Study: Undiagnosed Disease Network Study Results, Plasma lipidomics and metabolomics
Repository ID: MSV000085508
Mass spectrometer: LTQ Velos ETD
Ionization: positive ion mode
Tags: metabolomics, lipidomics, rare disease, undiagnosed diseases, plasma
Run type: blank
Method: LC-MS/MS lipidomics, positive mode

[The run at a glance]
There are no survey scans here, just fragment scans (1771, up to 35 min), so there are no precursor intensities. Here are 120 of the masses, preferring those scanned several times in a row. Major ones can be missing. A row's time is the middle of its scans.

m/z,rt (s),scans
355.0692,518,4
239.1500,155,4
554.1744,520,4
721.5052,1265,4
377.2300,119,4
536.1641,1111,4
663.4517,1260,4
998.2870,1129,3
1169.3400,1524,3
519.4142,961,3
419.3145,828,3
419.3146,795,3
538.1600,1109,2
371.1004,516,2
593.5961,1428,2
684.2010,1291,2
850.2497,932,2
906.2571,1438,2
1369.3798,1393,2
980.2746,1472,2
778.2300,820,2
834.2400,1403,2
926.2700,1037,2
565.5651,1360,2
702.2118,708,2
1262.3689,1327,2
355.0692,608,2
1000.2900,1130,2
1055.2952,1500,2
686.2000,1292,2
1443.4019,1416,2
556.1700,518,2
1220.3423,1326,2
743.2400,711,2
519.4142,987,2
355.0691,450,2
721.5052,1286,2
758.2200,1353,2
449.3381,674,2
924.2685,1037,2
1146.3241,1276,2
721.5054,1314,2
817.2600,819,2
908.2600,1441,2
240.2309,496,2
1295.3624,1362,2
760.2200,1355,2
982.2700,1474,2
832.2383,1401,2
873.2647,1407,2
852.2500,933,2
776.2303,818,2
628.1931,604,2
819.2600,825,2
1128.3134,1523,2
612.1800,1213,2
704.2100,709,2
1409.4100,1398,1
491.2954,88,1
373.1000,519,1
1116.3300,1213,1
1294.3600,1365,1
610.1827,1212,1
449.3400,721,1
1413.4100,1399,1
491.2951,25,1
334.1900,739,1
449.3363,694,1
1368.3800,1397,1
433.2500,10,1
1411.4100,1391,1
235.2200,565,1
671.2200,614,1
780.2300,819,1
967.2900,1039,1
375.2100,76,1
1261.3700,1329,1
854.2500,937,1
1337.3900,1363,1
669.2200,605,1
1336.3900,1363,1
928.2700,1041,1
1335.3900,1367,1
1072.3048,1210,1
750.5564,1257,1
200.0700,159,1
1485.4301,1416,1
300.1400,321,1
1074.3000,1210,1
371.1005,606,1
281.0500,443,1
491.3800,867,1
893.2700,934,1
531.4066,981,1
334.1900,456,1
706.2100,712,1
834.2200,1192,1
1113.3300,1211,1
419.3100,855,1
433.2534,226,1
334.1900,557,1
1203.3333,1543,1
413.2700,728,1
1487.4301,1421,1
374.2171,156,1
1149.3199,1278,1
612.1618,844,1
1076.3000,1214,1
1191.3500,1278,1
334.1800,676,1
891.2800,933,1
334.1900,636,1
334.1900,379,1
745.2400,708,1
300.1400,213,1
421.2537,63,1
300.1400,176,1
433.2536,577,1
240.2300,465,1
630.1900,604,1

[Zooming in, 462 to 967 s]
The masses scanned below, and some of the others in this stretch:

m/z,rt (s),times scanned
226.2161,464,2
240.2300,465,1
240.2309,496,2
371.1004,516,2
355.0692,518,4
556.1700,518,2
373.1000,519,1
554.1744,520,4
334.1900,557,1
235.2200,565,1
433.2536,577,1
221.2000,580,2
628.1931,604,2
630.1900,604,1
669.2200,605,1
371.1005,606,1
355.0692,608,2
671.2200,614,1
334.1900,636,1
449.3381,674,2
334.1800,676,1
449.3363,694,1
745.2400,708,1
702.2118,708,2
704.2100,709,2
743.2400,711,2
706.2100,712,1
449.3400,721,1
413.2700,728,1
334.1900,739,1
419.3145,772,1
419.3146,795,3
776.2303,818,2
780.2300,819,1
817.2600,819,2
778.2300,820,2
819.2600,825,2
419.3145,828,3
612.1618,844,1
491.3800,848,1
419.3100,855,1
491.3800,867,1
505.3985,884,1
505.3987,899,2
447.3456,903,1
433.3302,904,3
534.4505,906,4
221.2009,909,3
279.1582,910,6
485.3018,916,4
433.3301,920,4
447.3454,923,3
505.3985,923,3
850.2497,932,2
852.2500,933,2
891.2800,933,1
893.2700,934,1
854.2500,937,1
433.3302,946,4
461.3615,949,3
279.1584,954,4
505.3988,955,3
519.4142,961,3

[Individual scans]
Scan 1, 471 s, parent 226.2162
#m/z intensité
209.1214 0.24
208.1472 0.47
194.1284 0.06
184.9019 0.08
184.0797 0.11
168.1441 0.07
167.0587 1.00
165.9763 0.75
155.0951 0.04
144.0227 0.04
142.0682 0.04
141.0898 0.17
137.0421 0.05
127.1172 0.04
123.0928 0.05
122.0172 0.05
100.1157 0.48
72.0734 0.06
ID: Best ion formula, uncertain: C14H28NO+. This scan alone may not settle the call. Much of the strong signal is not assigned to this ion.

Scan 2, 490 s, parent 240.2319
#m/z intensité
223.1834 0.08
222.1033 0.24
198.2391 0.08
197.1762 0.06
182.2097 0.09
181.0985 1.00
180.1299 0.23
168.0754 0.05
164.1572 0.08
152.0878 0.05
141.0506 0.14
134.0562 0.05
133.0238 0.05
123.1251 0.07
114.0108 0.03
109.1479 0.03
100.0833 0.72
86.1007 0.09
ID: Best ion formula, uncertain: C15H30NO+. Much of the strong signal is not assigned to this ion.

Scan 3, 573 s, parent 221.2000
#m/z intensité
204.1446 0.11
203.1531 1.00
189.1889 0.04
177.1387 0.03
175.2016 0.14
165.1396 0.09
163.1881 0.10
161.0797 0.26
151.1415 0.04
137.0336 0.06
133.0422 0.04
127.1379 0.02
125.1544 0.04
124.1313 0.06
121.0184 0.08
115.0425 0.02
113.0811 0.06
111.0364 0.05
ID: No confident formula. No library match.

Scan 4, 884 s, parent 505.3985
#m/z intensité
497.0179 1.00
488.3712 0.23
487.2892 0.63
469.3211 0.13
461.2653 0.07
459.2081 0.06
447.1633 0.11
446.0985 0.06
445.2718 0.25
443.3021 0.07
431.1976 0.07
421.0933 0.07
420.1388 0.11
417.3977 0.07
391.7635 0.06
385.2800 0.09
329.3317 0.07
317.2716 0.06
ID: Losses from the precursor: NH3 to 488.3712. Best ion formula, uncertain: C30H53N2O4+. This scan alone may not settle the call. Much of the strong signal is not assigned to this ion.

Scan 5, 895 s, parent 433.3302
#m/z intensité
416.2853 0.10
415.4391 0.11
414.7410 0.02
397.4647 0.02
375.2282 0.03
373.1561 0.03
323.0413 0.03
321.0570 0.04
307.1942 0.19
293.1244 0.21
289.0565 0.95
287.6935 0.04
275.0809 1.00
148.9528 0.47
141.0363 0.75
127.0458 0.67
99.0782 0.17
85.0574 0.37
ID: Best ion formula, uncertain: C27H45O4+. This scan alone may not settle the call. Much of the strong signal is not assigned to this ion.

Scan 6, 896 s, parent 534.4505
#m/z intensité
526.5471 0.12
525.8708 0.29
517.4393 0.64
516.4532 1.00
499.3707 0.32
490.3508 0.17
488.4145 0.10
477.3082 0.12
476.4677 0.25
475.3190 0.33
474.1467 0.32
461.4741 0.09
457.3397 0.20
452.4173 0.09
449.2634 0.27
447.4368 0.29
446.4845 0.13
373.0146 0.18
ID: Best ion formula, uncertain: C33H60NO4+. This scan alone may not settle the call. Much of the strong signal is not assigned to this ion.

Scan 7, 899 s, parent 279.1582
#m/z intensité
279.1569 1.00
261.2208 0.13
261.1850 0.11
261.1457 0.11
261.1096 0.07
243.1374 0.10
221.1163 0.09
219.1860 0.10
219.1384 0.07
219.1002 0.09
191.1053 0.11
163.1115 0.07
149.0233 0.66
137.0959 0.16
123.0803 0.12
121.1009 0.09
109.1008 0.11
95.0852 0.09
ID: Losses from the precursor: 2 H2O to 243.1374, C2H4O2 to 219.1384. Assigned product ions: 149.0233 C8H5O3+, 137.0959 C9H13O+, 123.0803 C8H11O+. Likely formula C16H22O4 ([M+H]+, ion C16H23O4+).
Candidates for C16H22O4 [M+H]+, with the chance of each:
- Dibutyl phthalate, CCCCOC(=O)c1ccccc1C(=O)OCCCC (0.16)
- Octyl hydrogen phthalate, CCCCCCCCOC(=O)c1ccccc1C(=O)O (0.05)
- other (0.79)

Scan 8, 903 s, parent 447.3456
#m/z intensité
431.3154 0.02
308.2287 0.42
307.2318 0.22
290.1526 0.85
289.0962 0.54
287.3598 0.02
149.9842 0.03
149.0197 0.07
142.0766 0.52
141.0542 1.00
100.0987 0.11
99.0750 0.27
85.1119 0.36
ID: Best ion formula, uncertain: C28H47O4+.

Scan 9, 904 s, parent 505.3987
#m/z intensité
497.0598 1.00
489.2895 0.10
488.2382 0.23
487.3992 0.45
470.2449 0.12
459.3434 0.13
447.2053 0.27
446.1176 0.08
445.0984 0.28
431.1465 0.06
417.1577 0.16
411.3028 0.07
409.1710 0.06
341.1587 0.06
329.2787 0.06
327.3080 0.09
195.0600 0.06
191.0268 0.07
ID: Best ion formula, uncertain: C30H53N2O4+. This scan alone may not settle the call. Much of the strong signal is not assigned to this ion.

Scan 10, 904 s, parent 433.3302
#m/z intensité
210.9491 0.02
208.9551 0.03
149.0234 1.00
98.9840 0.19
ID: Best ion formula, uncertain: C27H45O4+.
Candidates for C27H44O4 [M+H]+, with the chance of each:
- 2-O-decyl 1-O-nonyl benzene-1,2-dicarboxylate, CCCCCCCCCCOC(=O)c1ccccc1C(=O)OCCCCCCCCC (0.16)
- other (0.84)

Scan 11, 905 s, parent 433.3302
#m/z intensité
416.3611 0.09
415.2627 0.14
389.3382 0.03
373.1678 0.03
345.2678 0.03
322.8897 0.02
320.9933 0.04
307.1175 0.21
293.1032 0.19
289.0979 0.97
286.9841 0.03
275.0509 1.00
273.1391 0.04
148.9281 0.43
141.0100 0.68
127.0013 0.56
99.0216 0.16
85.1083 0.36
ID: Best ion formula, uncertain: C27H45O4+. This scan alone may not settle the call. Much of the strong signal is not assigned to this ion.

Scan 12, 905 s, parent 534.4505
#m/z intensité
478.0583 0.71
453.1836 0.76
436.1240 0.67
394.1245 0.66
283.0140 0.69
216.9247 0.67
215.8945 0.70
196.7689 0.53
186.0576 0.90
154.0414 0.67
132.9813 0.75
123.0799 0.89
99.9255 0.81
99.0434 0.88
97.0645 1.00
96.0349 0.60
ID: Best ion formula, uncertain: C33H60NO4+. This scan alone may not settle the call. Much of the strong signal is not assigned to this ion.

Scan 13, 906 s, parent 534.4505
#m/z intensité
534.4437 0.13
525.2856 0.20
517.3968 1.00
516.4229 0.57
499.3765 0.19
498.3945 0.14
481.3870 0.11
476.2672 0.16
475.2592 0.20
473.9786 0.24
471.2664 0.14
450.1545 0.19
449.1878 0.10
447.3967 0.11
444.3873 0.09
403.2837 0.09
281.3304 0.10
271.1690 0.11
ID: Best ion formula, uncertain: C33H60NO4+. This scan alone may not settle the call. Much of the strong signal is not assigned to this ion.

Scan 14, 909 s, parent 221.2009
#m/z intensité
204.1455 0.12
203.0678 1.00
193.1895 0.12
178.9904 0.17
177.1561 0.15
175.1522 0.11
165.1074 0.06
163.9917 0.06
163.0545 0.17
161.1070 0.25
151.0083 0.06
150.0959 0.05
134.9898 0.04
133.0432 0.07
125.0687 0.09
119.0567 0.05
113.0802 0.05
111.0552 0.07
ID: No confident formula. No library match.

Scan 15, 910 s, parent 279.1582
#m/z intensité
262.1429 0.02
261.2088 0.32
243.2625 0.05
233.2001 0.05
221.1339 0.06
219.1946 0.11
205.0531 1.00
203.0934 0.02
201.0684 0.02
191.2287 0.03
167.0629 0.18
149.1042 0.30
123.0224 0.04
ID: Ion formula C16H23O4+; adduct and structure open. This scan alone may not settle the call. Much of the strong signal is not assigned to this ion.

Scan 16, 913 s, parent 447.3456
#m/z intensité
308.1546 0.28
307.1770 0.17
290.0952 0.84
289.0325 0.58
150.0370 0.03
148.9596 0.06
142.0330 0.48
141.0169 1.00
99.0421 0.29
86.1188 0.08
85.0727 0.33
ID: Best ion formula, uncertain: C28H47O4+. This scan alone may not settle the call. Much of the strong signal is not assigned to this ion.

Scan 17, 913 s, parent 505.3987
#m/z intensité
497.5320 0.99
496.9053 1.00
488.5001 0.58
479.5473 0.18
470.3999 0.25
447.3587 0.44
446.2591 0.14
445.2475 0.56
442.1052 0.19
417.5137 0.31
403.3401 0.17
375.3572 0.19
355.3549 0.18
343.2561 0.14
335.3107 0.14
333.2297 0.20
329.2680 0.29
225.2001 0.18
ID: Best ion formula, uncertain: C30H53N2O4+. This scan alone may not settle the call. Much of the strong signal is not assigned to this ion.

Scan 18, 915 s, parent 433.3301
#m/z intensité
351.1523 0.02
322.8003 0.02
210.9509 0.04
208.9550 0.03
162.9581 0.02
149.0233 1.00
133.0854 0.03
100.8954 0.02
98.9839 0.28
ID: Best ion formula, uncertain: C27H45O4+.
Candidates for C27H44O4 [M+H]+, with the chance of each:
- 2-O-decyl 1-O-nonyl benzene-1,2-dicarboxylate, CCCCCCCCCCOC(=O)c1ccccc1C(=O)OCCCCCCCCC (0.16)
- other (0.84)

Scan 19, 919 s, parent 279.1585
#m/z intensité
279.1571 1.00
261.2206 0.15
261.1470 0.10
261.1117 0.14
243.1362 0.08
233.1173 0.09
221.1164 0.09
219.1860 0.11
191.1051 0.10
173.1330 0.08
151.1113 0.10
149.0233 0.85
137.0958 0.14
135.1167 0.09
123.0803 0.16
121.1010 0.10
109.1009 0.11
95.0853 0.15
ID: Losses from the precursor: H2O to 261.1470, C2H6O to 233.1173. Likely formula C16H22O4 ([M+H]+, ion C16H23O4+).
Candidates for C16H22O4 [M+H]+, with the chance of each:
- Dibutyl phthalate, CCCCOC(=O)c1ccccc1C(=O)OCCCC (0.29)
- Octyl hydrogen phthalate, CCCCCCCCOC(=O)c1ccccc1C(=O)O (0.10)
- other (0.61)

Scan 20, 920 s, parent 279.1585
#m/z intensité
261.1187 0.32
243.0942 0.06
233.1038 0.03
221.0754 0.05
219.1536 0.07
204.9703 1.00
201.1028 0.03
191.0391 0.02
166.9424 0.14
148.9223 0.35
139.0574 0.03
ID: Ion formula C16H23O4+; adduct and structure open. This scan alone may not settle the call. Much of the strong signal is not assigned to this ion.

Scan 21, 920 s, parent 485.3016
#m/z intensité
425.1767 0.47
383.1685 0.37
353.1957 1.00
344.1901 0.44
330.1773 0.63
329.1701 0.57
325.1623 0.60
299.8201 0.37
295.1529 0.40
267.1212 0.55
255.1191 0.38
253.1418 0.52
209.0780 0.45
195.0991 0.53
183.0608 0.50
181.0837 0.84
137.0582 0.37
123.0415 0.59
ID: Best ion formula, uncertain: C28H46KO4+. This ion alone may not settle the call.

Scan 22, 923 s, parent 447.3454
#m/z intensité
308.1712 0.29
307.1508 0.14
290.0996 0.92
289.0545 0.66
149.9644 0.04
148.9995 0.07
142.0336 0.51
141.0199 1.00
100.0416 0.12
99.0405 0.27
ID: Best ion formula, uncertain: C28H47O4+. This scan alone may not settle the call. Much of the strong signal is not assigned to this ion.

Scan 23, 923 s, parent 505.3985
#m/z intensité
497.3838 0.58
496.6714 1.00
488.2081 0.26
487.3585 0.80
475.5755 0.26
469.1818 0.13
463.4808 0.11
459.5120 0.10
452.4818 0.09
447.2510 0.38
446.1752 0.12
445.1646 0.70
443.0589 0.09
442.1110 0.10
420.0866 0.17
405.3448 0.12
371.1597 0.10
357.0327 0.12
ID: Best ion formula, uncertain: C30H53N2O4+. This scan alone may not settle the call. Much of the strong signal is not assigned to this ion.

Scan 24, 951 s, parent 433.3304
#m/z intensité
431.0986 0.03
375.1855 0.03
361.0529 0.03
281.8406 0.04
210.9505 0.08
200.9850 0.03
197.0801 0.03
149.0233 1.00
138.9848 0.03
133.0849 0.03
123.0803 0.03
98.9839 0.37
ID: Best ion formula, uncertain: C27H45O4+.
Candidates for C27H44O4 [M+H]+, with the chance of each:
- 2-O-decyl 1-O-nonyl benzene-1,2-dicarboxylate, CCCCCCCCCCOC(=O)c1ccccc1C(=O)OCCCCCCCCC (0.16)
- other (0.84)

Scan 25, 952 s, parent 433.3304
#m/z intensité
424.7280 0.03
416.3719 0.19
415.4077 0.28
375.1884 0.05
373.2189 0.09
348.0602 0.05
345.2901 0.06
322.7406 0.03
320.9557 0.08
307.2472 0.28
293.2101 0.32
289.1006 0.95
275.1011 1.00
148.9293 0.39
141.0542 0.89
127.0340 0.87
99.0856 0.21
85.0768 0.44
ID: Best ion formula, uncertain: C27H45O4+. This scan alone may not settle the call. Much of the strong signal is not assigned to this ion.

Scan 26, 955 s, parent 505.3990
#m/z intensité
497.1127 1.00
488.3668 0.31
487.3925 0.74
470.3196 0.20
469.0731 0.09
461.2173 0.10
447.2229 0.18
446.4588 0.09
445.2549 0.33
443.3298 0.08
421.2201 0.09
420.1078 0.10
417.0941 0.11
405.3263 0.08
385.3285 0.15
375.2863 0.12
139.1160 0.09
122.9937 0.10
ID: Assigned product ions: 487.3925 C30H51N2O3+, 443.3298 C27H43N2O3+, 405.3263 C28H41N2+, 385.3285 C23H45O4+. Best ion formula, uncertain: C30H53N2O4+.

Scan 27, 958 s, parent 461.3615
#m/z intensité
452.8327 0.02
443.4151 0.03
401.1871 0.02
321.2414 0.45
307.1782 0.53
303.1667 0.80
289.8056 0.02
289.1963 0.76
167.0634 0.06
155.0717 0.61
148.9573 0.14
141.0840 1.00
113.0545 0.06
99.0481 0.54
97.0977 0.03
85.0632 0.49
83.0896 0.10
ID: Best ion formula, uncertain: C29H49O4+. This scan alone may not settle the call. Much of the strong signal is not assigned to this ion.

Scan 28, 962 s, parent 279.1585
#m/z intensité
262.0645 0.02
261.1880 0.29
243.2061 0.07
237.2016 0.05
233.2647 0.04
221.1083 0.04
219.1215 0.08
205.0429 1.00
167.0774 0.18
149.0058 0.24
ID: Best ion formula, uncertain: C16H23O4+. This scan alone may not settle the call. Much of the strong signal is not assigned to this ion.

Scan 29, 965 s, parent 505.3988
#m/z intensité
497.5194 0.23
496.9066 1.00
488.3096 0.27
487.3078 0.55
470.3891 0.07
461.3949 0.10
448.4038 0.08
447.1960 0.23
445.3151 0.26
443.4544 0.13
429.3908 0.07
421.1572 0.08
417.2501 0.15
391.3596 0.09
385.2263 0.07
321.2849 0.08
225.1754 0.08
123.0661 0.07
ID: Best ion formula, uncertain: C30H53N2O4+. This scan alone may not settle the call. Much of the strong signal is not assigned to this ion.

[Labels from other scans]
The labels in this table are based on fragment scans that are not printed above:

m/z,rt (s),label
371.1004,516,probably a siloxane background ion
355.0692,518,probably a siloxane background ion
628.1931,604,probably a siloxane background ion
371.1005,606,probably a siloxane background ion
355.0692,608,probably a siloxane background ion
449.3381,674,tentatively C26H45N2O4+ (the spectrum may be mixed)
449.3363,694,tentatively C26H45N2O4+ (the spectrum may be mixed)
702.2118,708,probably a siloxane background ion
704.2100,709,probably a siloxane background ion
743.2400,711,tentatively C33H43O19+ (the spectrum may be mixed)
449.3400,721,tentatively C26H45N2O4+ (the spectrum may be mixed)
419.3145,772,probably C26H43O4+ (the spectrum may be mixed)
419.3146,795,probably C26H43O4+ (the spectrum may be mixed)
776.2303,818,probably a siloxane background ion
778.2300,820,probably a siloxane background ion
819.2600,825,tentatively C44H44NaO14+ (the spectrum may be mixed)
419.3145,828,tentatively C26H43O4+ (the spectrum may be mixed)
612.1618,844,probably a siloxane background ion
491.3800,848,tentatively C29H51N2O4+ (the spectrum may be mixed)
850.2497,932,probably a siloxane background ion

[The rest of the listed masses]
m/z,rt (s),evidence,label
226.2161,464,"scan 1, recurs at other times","tentatively C14H28NO+ (the spectrum may be mixed) (perhaps background, or a peak's tail)"
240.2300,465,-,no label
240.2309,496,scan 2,tentatively C15H30NO+ (the spectrum may be mixed)
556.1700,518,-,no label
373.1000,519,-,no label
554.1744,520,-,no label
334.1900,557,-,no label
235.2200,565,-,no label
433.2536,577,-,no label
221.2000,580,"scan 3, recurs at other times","no label (perhaps background, or a peak's tail)"
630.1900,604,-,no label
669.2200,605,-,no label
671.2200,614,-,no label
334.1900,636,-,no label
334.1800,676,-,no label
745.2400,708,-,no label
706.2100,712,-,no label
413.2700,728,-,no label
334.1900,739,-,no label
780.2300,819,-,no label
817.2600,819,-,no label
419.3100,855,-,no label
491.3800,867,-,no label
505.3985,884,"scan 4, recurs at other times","tentatively C30H53N2O4+ (the spectrum may be mixed) (perhaps background, or a peak's tail)"
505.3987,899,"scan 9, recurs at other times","tentatively C30H53N2O4+ (the spectrum may be mixed) (perhaps background, or a peak's tail)"
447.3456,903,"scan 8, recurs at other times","tentatively C28H47O4+ (perhaps background, or a peak's tail)"
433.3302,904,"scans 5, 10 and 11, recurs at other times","tentatively C27H45O4+ (the spectrum may be mixed) (perhaps background, or a peak's tail)"
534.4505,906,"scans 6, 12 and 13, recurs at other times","tentatively C33H60NO4+ (the spectrum may be mixed) (perhaps background, or a peak's tail)"
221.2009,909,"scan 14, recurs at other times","no label (perhaps background, or a peak's tail)"
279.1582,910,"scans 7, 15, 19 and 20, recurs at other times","probably C16H22O4 [M+H]+ (perhaps background, or a peak's tail)"
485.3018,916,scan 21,tentatively C28H46KO4+
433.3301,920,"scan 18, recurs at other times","tentatively C27H45O4+ (perhaps background, or a peak's tail)"
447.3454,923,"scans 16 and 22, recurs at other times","tentatively C28H47O4+ (the spectrum may be mixed) (perhaps background, or a peak's tail)"
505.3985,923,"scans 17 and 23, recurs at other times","tentatively C30H53N2O4+ (the spectrum may be mixed) (perhaps background, or a peak's tail)"
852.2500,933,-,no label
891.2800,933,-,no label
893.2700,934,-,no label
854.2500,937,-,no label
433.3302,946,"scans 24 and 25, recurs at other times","tentatively C27H45O4+ (perhaps background, or a peak's tail)"
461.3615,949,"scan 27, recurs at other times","tentatively C29H49O4+ (the spectrum may be mixed) (perhaps background, or a peak's tail)"
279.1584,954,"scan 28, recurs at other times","tentatively C16H23O4+ (the spectrum may be mixed) (perhaps background, or a peak's tail)"
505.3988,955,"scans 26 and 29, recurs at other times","tentatively C30H53N2O4+ (perhaps background, or a peak's tail)"
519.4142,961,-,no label